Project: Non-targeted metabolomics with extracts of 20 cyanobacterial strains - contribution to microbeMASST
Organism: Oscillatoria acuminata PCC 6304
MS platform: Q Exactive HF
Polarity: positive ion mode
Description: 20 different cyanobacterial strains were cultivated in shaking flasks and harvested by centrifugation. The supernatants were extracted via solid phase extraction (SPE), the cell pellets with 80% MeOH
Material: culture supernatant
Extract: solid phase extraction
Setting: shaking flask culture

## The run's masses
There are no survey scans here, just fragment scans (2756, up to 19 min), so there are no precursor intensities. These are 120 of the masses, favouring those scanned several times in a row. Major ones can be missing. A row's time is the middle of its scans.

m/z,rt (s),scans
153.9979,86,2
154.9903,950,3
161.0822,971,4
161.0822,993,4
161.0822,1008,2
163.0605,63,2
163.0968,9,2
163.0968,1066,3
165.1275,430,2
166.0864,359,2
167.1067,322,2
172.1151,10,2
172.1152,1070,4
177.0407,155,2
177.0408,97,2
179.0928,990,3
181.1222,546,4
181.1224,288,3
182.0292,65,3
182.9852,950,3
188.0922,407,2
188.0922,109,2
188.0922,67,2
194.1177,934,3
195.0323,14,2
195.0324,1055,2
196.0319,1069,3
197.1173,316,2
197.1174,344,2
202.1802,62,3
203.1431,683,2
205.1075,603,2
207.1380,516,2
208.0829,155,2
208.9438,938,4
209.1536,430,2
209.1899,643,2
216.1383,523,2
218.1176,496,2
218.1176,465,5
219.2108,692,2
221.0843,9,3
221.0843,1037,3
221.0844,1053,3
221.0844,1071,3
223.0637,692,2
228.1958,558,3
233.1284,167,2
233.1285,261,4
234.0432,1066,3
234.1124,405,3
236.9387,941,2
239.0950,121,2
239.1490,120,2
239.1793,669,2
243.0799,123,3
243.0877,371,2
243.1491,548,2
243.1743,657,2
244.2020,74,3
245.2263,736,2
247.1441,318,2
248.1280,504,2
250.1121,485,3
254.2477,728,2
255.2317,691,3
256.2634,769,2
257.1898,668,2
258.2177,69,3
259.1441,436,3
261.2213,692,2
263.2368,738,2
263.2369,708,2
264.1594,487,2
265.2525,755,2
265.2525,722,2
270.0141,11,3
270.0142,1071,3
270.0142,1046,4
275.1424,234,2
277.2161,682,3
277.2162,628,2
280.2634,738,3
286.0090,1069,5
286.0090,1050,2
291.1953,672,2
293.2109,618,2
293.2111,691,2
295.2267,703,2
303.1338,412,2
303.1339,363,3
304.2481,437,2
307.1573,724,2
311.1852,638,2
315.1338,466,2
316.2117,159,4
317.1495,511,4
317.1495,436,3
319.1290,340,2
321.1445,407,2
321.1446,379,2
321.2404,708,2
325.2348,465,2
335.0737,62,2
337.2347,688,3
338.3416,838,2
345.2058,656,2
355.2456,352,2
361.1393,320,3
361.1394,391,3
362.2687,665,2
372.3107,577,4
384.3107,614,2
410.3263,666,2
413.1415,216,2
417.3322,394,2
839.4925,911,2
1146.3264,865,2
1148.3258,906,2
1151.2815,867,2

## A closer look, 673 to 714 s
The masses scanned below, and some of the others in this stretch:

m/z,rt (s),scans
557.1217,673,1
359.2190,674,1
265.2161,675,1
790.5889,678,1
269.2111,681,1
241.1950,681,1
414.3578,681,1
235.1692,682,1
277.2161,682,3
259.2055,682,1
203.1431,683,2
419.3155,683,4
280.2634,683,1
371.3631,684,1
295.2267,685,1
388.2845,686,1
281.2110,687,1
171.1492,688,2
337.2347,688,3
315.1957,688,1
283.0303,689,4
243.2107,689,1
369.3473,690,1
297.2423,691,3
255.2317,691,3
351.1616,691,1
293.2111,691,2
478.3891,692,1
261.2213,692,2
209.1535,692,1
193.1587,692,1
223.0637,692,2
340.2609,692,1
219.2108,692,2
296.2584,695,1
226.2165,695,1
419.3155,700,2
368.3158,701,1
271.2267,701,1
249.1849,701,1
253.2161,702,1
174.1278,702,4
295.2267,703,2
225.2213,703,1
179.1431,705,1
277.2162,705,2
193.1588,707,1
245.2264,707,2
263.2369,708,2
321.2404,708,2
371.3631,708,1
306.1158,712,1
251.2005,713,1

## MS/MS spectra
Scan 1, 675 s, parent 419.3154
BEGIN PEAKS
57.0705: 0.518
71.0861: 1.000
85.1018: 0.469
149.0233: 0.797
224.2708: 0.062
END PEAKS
C26H43O4+ fits the precursor's mass; [M+H]+ of C26H42O4. Structure not assigned.
Assigned peaks:
- m/z 149.0233 C8H5O3+
- m/z 85.1018 C6H13+
- m/z 71.0861 C5H11+
- m/z 57.0705 C4H9+

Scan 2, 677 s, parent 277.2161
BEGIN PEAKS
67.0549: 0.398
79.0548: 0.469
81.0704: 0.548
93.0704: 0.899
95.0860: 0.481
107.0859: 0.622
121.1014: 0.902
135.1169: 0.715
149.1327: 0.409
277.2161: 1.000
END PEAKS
The ion is C18H29O2+.
Assigned peaks:
- m/z 277.2161 precursor
- m/z 149.1327 C11H17+ loss of C7H12O2
- m/z 135.1169 C10H15+ loss of C8H14O2
- m/z 121.1014 C9H13+ loss of C9H16O2
- m/z 107.0859 C8H11+ loss of C10H18O2
- m/z 95.0860 C7H11+ loss of C11H18O2
- m/z 93.0704 C7H9+ loss of C11H20O2
- m/z 81.0704 C6H9+ loss of C12H20O2
- m/z 79.0548 C6H7+ loss of C12H22O2
- m/z 67.0549 C5H7+

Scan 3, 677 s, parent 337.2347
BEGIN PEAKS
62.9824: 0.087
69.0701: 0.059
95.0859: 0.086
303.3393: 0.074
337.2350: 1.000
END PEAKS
The ion is C18H34NaO4+. This ion alone may not settle the call.

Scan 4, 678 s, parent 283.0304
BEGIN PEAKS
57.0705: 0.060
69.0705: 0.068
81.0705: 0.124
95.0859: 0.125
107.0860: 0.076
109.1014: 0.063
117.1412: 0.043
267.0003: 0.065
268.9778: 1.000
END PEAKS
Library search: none. No confident formula. By mass alone: 81.0705 C6H9+, 69.0705 C5H9+, 57.0705 C4H9+.

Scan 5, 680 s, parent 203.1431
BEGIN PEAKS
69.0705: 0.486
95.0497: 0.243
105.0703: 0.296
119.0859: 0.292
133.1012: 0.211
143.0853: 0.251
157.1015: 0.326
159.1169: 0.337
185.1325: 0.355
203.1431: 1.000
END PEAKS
The ion is C14H19O+.
Assigned peaks:
- m/z 203.1431 precursor
- m/z 185.1325 C14H17+ loss of H2O
- m/z 159.1169 C12H15+ loss of C2H4O
- m/z 157.1015 C12H13+ loss of C2H6O
- m/z 143.0853 C11H11+ loss of C3H8O
- m/z 133.1012 C10H13+ loss of C4H6O
- m/z 119.0859 C9H11+ loss of C5H8O
- m/z 105.0703 C8H9+ loss of C6H10O
- m/z 95.0497 C6H7O+ loss of C8H12
- m/z 69.0705 C5H9+ loss of C9H10O

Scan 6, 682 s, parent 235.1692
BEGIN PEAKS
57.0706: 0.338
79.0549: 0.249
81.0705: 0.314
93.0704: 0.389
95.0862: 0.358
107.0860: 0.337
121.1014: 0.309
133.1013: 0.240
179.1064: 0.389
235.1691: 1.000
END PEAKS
C15H23O2+; most likely C15H22O2 as [M+H]+. No structure assigned.
Possible structures for C15H22O2 [M+H]+ (probability):
- 3,5-Ditert-butyl-4-hydroxybenzaldehyde, CC(C)(C)c1cc(C=O)cc(C(C)(C)C)c1O 0.11
- 3,5-Di-tert-butylsalicylaldehyde, CC(C)(C)c1cc(C=O)c(O)c(C(C)(C)C)c1 0.11
- 3,5-Di-tert-butylbenzoic acid, CC(C)(C)c1cc(C(=O)O)cc(C(C)(C)C)c1 0.04
- none of these 0.74
Assigned peaks:
- m/z 235.1691 precursor
- m/z 179.1064 C11H15O2+ loss of C4H8
- m/z 133.1013 C10H13+ loss of C5H10O2
- m/z 121.1014 C9H13+ loss of C6H10O2
- m/z 107.0860 C8H11+ loss of C7H12O2
- m/z 95.0862 C7H11+ loss of C8H12O2
- m/z 93.0704 C7H9+ loss of C8H14O2
- m/z 81.0705 C6H9+ loss of C9H14O2
- m/z 79.0549 C6H7+ loss of C9H16O2
- m/z 57.0706 C4H9+ loss of C11H14O2

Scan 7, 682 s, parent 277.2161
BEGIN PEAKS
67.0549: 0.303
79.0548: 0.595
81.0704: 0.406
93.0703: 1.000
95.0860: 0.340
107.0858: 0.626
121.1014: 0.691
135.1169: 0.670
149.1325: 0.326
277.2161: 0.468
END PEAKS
The ion is C18H29O2+.
Assigned peaks:
- m/z 277.2161 precursor
- m/z 149.1325 C11H17+ loss of C7H12O2
- m/z 135.1169 C10H15+ loss of C8H14O2
- m/z 121.1014 C9H13+ loss of C9H16O2
- m/z 107.0858 C8H11+ loss of C10H18O2
- m/z 95.0860 C7H11+ loss of C11H18O2
- m/z 93.0703 C7H9+ loss of C11H20O2
- m/z 81.0704 C6H9+ loss of C12H20O2
- m/z 79.0548 C6H7+ loss of C12H22O2
- m/z 67.0549 C5H7+

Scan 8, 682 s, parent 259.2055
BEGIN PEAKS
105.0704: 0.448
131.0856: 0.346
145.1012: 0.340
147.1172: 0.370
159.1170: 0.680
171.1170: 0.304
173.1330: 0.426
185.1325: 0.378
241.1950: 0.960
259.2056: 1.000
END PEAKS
The ion is C18H27O+. Likely class: Fatty Acyls.
Assigned peaks:
- m/z 259.2056 precursor
- m/z 241.1950 C18H25+ loss of H2O
- m/z 185.1325 C14H17+ loss of C4H10O
- m/z 173.1330 C13H17+ loss of C5H10O
- m/z 171.1170 C13H15+ loss of C5H12O
- m/z 159.1170 C12H15+ loss of C6H12O
- m/z 147.1172 C11H15+ loss of C7H12O
- m/z 145.1012 C11H13+ loss of C7H14O
- m/z 131.0856 C10H11+ loss of C8H16O
- m/z 105.0704 C8H9+ loss of C10H18O

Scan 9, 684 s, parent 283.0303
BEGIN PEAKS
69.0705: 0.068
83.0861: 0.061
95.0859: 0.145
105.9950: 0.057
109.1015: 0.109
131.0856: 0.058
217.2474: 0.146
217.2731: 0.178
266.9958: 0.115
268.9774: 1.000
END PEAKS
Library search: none. No confident formula. By mass alone: 69.0705 C5H9+.

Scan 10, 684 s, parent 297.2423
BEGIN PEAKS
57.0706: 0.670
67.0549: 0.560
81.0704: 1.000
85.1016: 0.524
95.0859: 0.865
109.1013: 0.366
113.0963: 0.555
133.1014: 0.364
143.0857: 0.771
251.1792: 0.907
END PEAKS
The ion is C18H33O3+.
Assigned peaks:
- m/z 143.0857 C11H11+
- m/z 133.1014 C10H13+
- m/z 113.0963 C7H13O+ loss of C11H20O2
- m/z 109.1013 C8H13+ loss of C10H20O3
- m/z 95.0859 C7H11+
- m/z 85.1016 C6H13+
- m/z 81.0704 C6H9+
- m/z 67.0549 C5H7+
- m/z 57.0706 C4H9+

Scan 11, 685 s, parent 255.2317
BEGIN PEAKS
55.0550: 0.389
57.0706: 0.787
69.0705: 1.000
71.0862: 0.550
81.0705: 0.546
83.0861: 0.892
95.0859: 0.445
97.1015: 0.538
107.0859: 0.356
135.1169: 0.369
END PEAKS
The ion is C16H31O2+.
Assigned peaks:
- m/z 135.1169 C10H15+
- m/z 107.0859 C8H11+
- m/z 97.1015 C7H13+ loss of C9H18O2
- m/z 95.0859 C7H11+ loss of C9H20O2
- m/z 83.0861 C6H11+ loss of C10H20O2
- m/z 81.0705 C6H9+ loss of C10H22O2
- m/z 71.0862 C5H11+ loss of C11H20O2
- m/z 69.0705 C5H9+ loss of C11H22O2
- m/z 57.0706 C4H9+ loss of C12H22O2
- m/z 55.0550 C4H7+

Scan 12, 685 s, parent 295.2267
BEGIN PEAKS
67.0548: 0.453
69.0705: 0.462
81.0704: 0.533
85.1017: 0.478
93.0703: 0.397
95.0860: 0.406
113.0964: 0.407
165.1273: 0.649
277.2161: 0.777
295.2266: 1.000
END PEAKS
The ion is C18H31O3+.
Assigned peaks:
- m/z 295.2266 precursor
- m/z 277.2161 C18H29O2+ loss of H2O
- m/z 165.1273 C11H17O+ loss of C7H14O2
- m/z 113.0964 C7H13O+ loss of C11H18O2
- m/z 95.0860 C7H11+
- m/z 93.0703 C7H9+
- m/z 85.1017 C6H13+
- m/z 81.0704 C6H9+
- m/z 69.0705 C5H9+
- m/z 67.0548 C5H7+

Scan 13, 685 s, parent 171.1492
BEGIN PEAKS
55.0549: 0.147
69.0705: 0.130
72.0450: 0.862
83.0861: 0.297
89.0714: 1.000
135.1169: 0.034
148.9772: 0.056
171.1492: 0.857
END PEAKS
C9H19N2O+; most likely C9H18N2O as [M+H]+. No structure assigned.
Possible structures for C9H18N2O [M+H]+ (probability):
- 3-Cyclohexyl-1,1-dimethylurea, CN(C)C(=O)NC1CCCCC1 0.49
- none of these 0.51
Assigned peaks:
- m/z 171.1492 precursor
- m/z 89.0714 C3H9N2O+ loss of C6H10
- m/z 83.0861 C6H11+ loss of C3H8N2O
- m/z 72.0450 C3H6NO+ loss of C6H13N
- m/z 69.0705 C5H9+ loss of C4H10N2O
- m/z 55.0549 C4H7+ loss of C5H12N2O

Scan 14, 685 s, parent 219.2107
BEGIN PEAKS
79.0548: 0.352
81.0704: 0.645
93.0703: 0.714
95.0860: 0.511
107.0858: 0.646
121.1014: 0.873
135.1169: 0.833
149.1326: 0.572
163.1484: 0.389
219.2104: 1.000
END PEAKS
The ion is C16H27+.
Assigned peaks:
- m/z 219.2104 precursor
- m/z 163.1484 C12H19+ loss of C4H8
- m/z 149.1326 C11H17+ loss of C5H10
- m/z 135.1169 C10H15+ loss of C6H12
- m/z 121.1014 C9H13+ loss of C7H14
- m/z 107.0858 C8H11+ loss of C8H16
- m/z 95.0860 C7H11+ loss of C9H16
- m/z 93.0703 C7H9+ loss of C9H18
- m/z 81.0704 C6H9+ loss of C10H18
- m/z 79.0548 C6H7+ loss of C10H20

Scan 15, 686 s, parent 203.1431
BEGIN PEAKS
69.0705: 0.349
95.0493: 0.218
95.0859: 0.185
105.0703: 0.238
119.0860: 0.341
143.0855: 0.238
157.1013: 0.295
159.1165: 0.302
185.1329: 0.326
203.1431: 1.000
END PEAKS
The ion is C14H19O+.
Assigned peaks:
- m/z 203.1431 precursor
- m/z 185.1329 C14H17+ loss of H2O
- m/z 159.1165 C12H15+ loss of C2H4O
- m/z 157.1013 C12H13+ loss of C2H6O
- m/z 143.0855 C11H11+ loss of C3H8O
- m/z 119.0860 C9H11+ loss of C5H8O
- m/z 105.0703 C8H9+ loss of C6H10O
- m/z 95.0859 C7H11+ loss of C7H8O
- m/z 95.0493 C6H7O+ loss of C8H12
- m/z 69.0705 C5H9+ loss of C9H10O

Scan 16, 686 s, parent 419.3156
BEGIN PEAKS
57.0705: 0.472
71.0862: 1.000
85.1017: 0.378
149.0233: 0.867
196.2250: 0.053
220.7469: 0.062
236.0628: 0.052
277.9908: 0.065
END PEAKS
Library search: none. No confident formula. By mass alone: 85.1017 C6H13+, 71.0862 C5H11+, 57.0705 C4H9+.

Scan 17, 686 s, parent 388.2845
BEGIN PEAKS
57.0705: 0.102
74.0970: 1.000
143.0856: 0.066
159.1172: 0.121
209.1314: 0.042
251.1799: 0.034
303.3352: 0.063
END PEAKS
C24H38NO3+; most likely C24H37NO3 as [M+H]+. No structure assigned.
Possible structures for C24H37NO3 [M+H]+ (probability):
- CC(C)(C)NC(=O)C1CCC2C3CCC4=C(O)C(=O)CCC4(C)C3CCC12C 0.21
- none of these 0.79
Assigned peaks:
- m/z 159.1172 C12H15+
- m/z 143.0856 C11H11+
- m/z 74.0970 C4H12N+
- m/z 57.0705 C4H9+

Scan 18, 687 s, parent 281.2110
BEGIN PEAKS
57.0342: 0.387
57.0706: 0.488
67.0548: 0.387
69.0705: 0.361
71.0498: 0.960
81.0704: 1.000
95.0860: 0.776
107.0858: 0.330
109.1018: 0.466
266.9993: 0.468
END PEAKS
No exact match. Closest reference: FA 18:2;O ([M+H-H2O]+ 279.2319), shifted by +1.9793 (+O -CH2). 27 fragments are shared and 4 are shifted. Ion formula C17H29O3+. The scaffold is a hypothesis.
Assigned peaks:
- m/z 109.1018 C8H13+ loss of C9H16O3
- m/z 107.0858 C8H11+ loss of C9H18O3
- m/z 95.0860 C7H11+ loss of C10H18O3
- m/z 81.0704 C6H9+
- m/z 71.0498 C4H7O+
- m/z 69.0705 C5H9+
- m/z 67.0548 C5H7+
- m/z 57.0706 C4H9+
- m/z 57.0342 C3H5O+

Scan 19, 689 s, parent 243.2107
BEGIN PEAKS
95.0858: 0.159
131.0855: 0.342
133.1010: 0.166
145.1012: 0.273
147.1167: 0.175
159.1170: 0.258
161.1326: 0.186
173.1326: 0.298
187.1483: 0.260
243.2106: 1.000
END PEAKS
The ion is C18H27+.
Possible structures for C18H28O [M+H-H2O]+ (probability):
- CCC=CCC=CCC=CC=CC(O)CC=CCC (in silico) 0.04
- CCC=CCC=CC=CC(O)CC=CCC=CCC (in silico) 0.03
- CCC=CCC=CCC=CCC=CC=CC(O)CC (in silico) 0.03
- none of these 0.90
Assigned peaks:
- m/z 243.2106 precursor
- m/z 187.1483 C14H19+ loss of C4H8
- m/z 173.1326 C13H17+ loss of C5H10
- m/z 161.1326 C12H17+ loss of C6H10
- m/z 159.1170 C12H15+ loss of C6H12
- m/z 147.1167 C11H15+ loss of C7H12
- m/z 145.1012 C11H13+ loss of C7H14
- m/z 133.1010 C10H13+ loss of C8H14
- m/z 131.0855 C10H11+ loss of C8H16
- m/z 95.0858 C7H11+ loss of C11H16

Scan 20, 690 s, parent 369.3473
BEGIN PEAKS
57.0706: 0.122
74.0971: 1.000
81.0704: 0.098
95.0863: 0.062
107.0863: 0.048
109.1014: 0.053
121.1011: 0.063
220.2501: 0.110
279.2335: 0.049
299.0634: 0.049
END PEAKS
The ion is C22H45N2O2+.
Assigned peaks:
- m/z 121.1011 C9H13+
- m/z 109.1014 C8H13+
- m/z 107.0863 C8H11+
- m/z 95.0863 C7H11+
- m/z 81.0704 C6H9+
- m/z 74.0971 C4H12N+
- m/z 57.0706 C4H9+

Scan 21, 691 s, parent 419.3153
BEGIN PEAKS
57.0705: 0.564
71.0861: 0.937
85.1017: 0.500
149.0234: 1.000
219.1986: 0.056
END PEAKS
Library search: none. No confident formula. By mass alone: 149.0234 C8H5O3+, 85.1017 C6H13+, 71.0861 C5H11+.

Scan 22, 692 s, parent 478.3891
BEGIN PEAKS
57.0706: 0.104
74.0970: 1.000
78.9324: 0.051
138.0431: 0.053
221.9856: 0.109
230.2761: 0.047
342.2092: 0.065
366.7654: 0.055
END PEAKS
The ion is C29H52NO4+.
Assigned peaks:
- m/z 74.0970 C4H12N+
- m/z 57.0706 C4H9+

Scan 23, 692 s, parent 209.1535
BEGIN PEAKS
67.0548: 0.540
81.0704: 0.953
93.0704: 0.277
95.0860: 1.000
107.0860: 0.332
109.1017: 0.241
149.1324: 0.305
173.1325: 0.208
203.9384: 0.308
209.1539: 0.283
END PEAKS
The ion is C13H21O2+.
Assigned peaks:
- m/z 209.1539 precursor
- m/z 173.1325 C13H17+ loss of 2 H2O
- m/z 149.1324 C11H17+ loss of C2H4O2
- m/z 109.1017 C8H13+ loss of C5H8O2
- m/z 107.0860 C8H11+ loss of C5H10O2
- m/z 95.0860 C7H11+ loss of C6H10O2
- m/z 93.0704 C7H9+ loss of C6H12O2
- m/z 81.0704 C6H9+ loss of C7H12O2
- m/z 67.0548 C5H7+ loss of C8H14O2

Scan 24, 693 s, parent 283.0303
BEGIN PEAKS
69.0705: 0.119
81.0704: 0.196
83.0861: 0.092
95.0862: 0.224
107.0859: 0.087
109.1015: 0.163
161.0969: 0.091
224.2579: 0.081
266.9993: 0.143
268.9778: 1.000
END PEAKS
Reads as inorganic or metal-containing ion. This scan alone may not settle the call.

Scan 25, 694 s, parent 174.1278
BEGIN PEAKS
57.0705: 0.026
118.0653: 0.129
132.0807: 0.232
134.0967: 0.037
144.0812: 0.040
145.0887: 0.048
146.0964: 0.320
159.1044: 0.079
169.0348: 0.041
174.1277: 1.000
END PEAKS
Likely 2,2,4-Trimethyl-1,2-dihydroquinoline, CC1=CC(C)(C)Nc2ccccc21 (C12H15N, [M+H]+).
Possible structures for C12H15N [M+H]+ (probability):
- 2,2,4-Trimethyl-1,2-dihydroquinoline, CC1=CC(C)(C)Nc2ccccc21 0.83
- none of these 0.17
Assigned peaks:
- m/z 174.1277 precursor
- m/z 159.1044 C11H13N+•
- m/z 146.0964 C10H12N+ loss of C2H4
- m/z 145.0887 C10H11N+•
- m/z 144.0812 C10H10N+ loss of C2H6
- m/z 134.0967 C9H12N+ loss of C3H4
- m/z 132.0807 C9H10N+ loss of C3H6
- m/z 118.0653 C8H8N+ loss of C4H8
- m/z 57.0705 C4H9+ loss of C8H7N

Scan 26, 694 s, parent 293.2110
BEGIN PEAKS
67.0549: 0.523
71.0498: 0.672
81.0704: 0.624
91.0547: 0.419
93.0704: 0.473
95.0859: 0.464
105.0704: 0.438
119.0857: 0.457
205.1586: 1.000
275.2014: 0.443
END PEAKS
The ion is C18H29O3+.
Assigned peaks:
- m/z 275.2014 C18H27O2+ loss of H2O
- m/z 205.1586 C14H21O+ loss of C4H8O2
- m/z 119.0857 C9H11+ loss of C9H18O3
- m/z 105.0704 C8H9+ loss of C10H20O3
- m/z 95.0859 C7H11+ loss of C11H18O3
- m/z 93.0704 C7H9+
- m/z 91.0547 C7H7+
- m/z 81.0704 C6H9+
- m/z 71.0498 C4H7O+
- m/z 67.0549 C5H7+

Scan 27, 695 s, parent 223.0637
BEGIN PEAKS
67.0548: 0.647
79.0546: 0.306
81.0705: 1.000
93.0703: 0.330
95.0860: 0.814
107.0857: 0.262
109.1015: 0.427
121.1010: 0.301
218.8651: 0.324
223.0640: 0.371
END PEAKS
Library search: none. No confident formula. By mass alone: 107.0857 C8H11+, 95.0860 C7H11+, 93.0703 C7H9+, 81.0705 C6H9+, 79.0546 C6H7+, 67.0548 C5H7+.

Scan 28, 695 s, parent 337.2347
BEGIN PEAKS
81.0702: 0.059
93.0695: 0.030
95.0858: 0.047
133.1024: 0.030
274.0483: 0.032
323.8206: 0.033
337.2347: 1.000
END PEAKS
Best ion formula, uncertain: C18H34NaO4+. This spectrum alone may not be enough to confirm it.
Assigned peaks:
- m/z 337.2347 precursor
- m/z 133.1024 C10H13+
- m/z 95.0858 C7H11+
- m/z 93.0695 C7H9+
- m/z 81.0702 C6H9+

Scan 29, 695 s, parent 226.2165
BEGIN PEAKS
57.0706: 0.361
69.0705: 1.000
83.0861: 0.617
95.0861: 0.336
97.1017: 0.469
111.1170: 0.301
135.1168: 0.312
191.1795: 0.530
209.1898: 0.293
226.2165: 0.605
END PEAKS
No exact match. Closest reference: FA 18:1 amide ([M+H]+ 282.2791), shifted by -56.0626 (-C4H8). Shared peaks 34, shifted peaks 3. Ion C14H28NO+, neutral C14H27NO. Suggests C4H8 fewer (shorter chain).
Assigned peaks:
- m/z 226.2165 precursor
- m/z 209.1898 C14H25O+ loss of NH3
- m/z 191.1795 C14H23+ loss of H2O + NH3
- m/z 111.1170 C8H15+ loss of C6H13NO
- m/z 97.1017 C7H13+ loss of C7H15NO
- m/z 95.0861 C7H11+ loss of C7H17NO
- m/z 83.0861 C6H11+ loss of C8H17NO
- m/z 69.0705 C5H9+ loss of C9H19NO
- m/z 57.0706 C4H9+ loss of C10H19NO

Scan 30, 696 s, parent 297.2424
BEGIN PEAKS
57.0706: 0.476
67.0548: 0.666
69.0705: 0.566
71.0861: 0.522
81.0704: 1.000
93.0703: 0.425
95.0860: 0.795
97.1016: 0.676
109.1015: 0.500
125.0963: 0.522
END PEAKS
Tentatively the lipid FA 18:1;O2 (C18H34O4, [M+H-H2O]+).
Assigned peaks:
- m/z 125.0963 C8H13O+ loss of C10H20O2
- m/z 109.1015 C8H13+ loss of C10H20O3
- m/z 97.1016 C7H13+
- m/z 95.0860 C7H11+
- m/z 93.0703 C7H9+
- m/z 81.0704 C6H9+
- m/z 71.0861 C5H11+
- m/z 69.0705 C5H9+
- m/z 67.0548 C5H7+
- m/z 57.0706 C4H9+

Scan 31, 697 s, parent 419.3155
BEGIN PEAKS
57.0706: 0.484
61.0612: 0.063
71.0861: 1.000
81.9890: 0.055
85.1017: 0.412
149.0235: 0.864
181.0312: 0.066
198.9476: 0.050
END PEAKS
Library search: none. No confident formula. By mass alone: 149.0235 C8H5O3+, 85.1017 C6H13+, 71.0861 C5H11+.

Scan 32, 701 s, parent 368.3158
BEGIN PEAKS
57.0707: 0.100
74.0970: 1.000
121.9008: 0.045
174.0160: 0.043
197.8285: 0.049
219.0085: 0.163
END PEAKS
The ion is C22H42NO3+.
Assigned peaks:
- m/z 74.0970 C4H12N+
- m/z 57.0707 C4H9+

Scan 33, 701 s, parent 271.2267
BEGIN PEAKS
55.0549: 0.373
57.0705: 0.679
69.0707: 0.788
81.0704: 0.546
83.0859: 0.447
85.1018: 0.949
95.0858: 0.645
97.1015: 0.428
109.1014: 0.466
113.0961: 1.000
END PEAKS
The ion is C16H31O3+.
Assigned peaks:
- m/z 113.0961 C7H13O+ loss of C9H18O2
- m/z 109.1014 C8H13+ loss of C8H18O3
- m/z 97.1015 C7H13+ loss of C9H18O3
- m/z 95.0858 C7H11+ loss of C9H20O3
- m/z 85.1018 C6H13+ loss of C10H18O3
- m/z 83.0859 C6H11+ loss of C10H20O3
- m/z 81.0704 C6H9+ loss of C10H22O3
- m/z 69.0707 C5H9+
- m/z 57.0705 C4H9+
- m/z 55.0549 C4H7+

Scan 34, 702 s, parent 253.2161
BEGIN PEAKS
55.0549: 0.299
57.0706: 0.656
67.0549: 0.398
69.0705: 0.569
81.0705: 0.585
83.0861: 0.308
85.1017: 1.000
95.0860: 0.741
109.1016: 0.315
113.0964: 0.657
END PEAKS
The ion is C16H29O2+.
Assigned peaks:
- m/z 113.0964 C7H13O+ loss of C9H16O
- m/z 109.1016 C8H13+ loss of C8H16O2
- m/z 95.0860 C7H11+ loss of C9H18O2
- m/z 85.1017 C6H13+ loss of C10H16O2
- m/z 83.0861 C6H11+ loss of C10H18O2
- m/z 81.0705 C6H9+ loss of C10H20O2
- m/z 69.0705 C5H9+ loss of C11H20O2
- m/z 67.0549 C5H7+ loss of C11H22O2
- m/z 57.0706 C4H9+ loss of C12H20O2
- m/z 55.0549 C4H7+ loss of C12H22O2

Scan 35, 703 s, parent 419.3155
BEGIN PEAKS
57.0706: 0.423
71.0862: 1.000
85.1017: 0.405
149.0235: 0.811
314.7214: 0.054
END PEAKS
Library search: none. No confident formula. By mass alone: 149.0235 C8H5O3+, 85.1017 C6H13+, 71.0862 C5H11+.

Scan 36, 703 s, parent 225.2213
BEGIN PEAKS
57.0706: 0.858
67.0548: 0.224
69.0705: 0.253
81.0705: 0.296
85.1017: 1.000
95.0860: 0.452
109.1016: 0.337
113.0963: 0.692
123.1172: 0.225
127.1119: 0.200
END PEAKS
The ion is C15H29O+.
Assigned peaks:
- m/z 127.1119 C8H15O+ loss of C7H14
- m/z 123.1172 C9H15+ loss of C6H14O
- m/z 113.0963 C7H13O+ loss of C8H16
- m/z 109.1016 C8H13+ loss of C7H16O
- m/z 95.0860 C7H11+ loss of C8H18O
- m/z 85.1017 C6H13+ loss of C9H16O
- m/z 81.0705 C6H9+ loss of C9H20O
- m/z 69.0705 C5H9+ loss of C10H20O
- m/z 67.0548 C5H7+ loss of C10H22O
- m/z 57.0706 C4H9+ loss of C11H20O

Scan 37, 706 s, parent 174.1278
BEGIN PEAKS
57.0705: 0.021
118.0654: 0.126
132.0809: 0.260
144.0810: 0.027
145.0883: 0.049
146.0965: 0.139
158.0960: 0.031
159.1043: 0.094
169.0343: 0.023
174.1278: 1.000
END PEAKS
Likely 2,2,4-Trimethyl-1,2-dihydroquinoline, CC1=CC(C)(C)Nc2ccccc21 (C12H15N, [M+H]+).
Possible structures for C12H15N [M+H]+ (probability):
- 2,2,4-Trimethyl-1,2-dihydroquinoline, CC1=CC(C)(C)Nc2ccccc21 0.86
- none of these 0.14
Assigned peaks:
- m/z 174.1278 precursor
- m/z 159.1043 C11H13N+•
- m/z 158.0960 C11H12N+ loss of CH4
- m/z 146.0965 C10H12N+ loss of C2H4
- m/z 145.0883 C10H11N+•
- m/z 144.0810 C10H10N+ loss of C2H6
- m/z 132.0809 C9H10N+ loss of C3H6
- m/z 118.0654 C8H8N+ loss of C4H8
- m/z 57.0705 C4H9+ loss of C8H7N

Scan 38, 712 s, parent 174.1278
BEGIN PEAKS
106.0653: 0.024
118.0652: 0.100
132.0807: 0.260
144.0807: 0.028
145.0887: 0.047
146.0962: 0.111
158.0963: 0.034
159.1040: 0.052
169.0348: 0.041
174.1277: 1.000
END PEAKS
Likely 2,2,4-Trimethyl-1,2-dihydroquinoline, CC1=CC(C)(C)Nc2ccccc21 (C12H15N, [M+H]+).
Possible structures for C12H15N [M+H]+ (probability):
- 2,2,4-Trimethyl-1,2-dihydroquinoline, CC1=CC(C)(C)Nc2ccccc21 0.85
- none of these 0.15
Assigned peaks:
- m/z 174.1277 precursor
- m/z 159.1040 C11H13N+•
- m/z 158.0963 C11H12N+ loss of CH4
- m/z 146.0962 C10H12N+ loss of C2H4
- m/z 145.0887 C10H11N+•
- m/z 144.0807 C10H10N+ loss of C2H6
- m/z 132.0807 C9H10N+ loss of C3H6
- m/z 118.0652 C8H8N+ loss of C4H8
- m/z 106.0653 C7H8N+ loss of C5H8

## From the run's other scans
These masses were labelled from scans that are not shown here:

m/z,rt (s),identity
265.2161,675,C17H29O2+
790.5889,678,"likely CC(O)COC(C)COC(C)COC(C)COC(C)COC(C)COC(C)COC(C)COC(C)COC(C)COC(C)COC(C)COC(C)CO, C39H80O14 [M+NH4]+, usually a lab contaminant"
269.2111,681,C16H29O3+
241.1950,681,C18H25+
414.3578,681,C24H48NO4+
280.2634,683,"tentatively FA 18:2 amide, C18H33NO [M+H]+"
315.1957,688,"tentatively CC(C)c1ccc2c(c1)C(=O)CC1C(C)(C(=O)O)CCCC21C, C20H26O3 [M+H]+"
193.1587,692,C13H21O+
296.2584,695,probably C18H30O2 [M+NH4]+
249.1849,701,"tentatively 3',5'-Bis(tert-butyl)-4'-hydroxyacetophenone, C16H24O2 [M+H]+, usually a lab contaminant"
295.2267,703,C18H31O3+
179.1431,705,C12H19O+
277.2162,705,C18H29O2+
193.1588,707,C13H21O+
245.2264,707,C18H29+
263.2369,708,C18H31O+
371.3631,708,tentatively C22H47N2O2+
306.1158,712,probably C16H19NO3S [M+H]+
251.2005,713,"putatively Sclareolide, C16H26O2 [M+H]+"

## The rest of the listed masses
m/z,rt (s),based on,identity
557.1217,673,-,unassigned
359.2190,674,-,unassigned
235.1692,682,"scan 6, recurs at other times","probably C15H22O2 [M+H]+ (perhaps background, or a peak's tail)"
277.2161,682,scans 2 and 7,C18H29O2+
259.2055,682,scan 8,C18H27O+
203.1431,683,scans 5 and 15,C14H19O+
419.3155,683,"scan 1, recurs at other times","probably C26H42O4 [M+H]+ (perhaps background, or a peak's tail)"
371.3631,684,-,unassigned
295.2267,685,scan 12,C18H31O3+
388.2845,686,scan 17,probably C24H37NO3 [M+H]+
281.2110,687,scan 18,C17H29O3+
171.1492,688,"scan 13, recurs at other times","probably C9H18N2O [M+H]+ (perhaps background, or a peak's tail)"
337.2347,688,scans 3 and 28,probably C18H34NaO4+
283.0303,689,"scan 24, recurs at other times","probably an inorganic or metal-containing ion (perhaps background, or a peak's tail)"
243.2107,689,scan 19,C18H27+
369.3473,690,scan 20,C22H45N2O2+
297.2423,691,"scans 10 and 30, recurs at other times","tentatively FA 18:1;O2, C18H34O4 [M+H-H2O]+ (perhaps background, or a peak's tail)"
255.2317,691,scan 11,C16H31O2+
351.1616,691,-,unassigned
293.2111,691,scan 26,C18H29O3+
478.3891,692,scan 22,C29H52NO4+
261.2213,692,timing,probably [M+H-H2O]+ of the molecule that gives 296.2584 (C18H30O2)
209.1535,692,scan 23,C13H21O2+
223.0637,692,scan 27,unassigned
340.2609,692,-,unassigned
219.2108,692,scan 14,C16H27+
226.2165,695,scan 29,probably C14H27NO [M+H]+
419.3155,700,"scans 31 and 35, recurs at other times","unassigned (perhaps background, or a peak's tail)"
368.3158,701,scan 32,C22H42NO3+
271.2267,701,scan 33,C16H31O3+
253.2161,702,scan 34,C16H29O2+
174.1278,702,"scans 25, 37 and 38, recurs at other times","likely 2,2,4-Trimethyl-1,2-dihydroquinoline, C12H15N [M+H]+, usually a lab contaminant (perhaps background, or a peak's tail)"
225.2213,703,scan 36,C15H29O+
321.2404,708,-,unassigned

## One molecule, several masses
- At 695 s, 2 masses probably come from one molecule, C18H30O2: 296.2584 [M+NH4]+ and 261.2213 [M+H-H2O]+.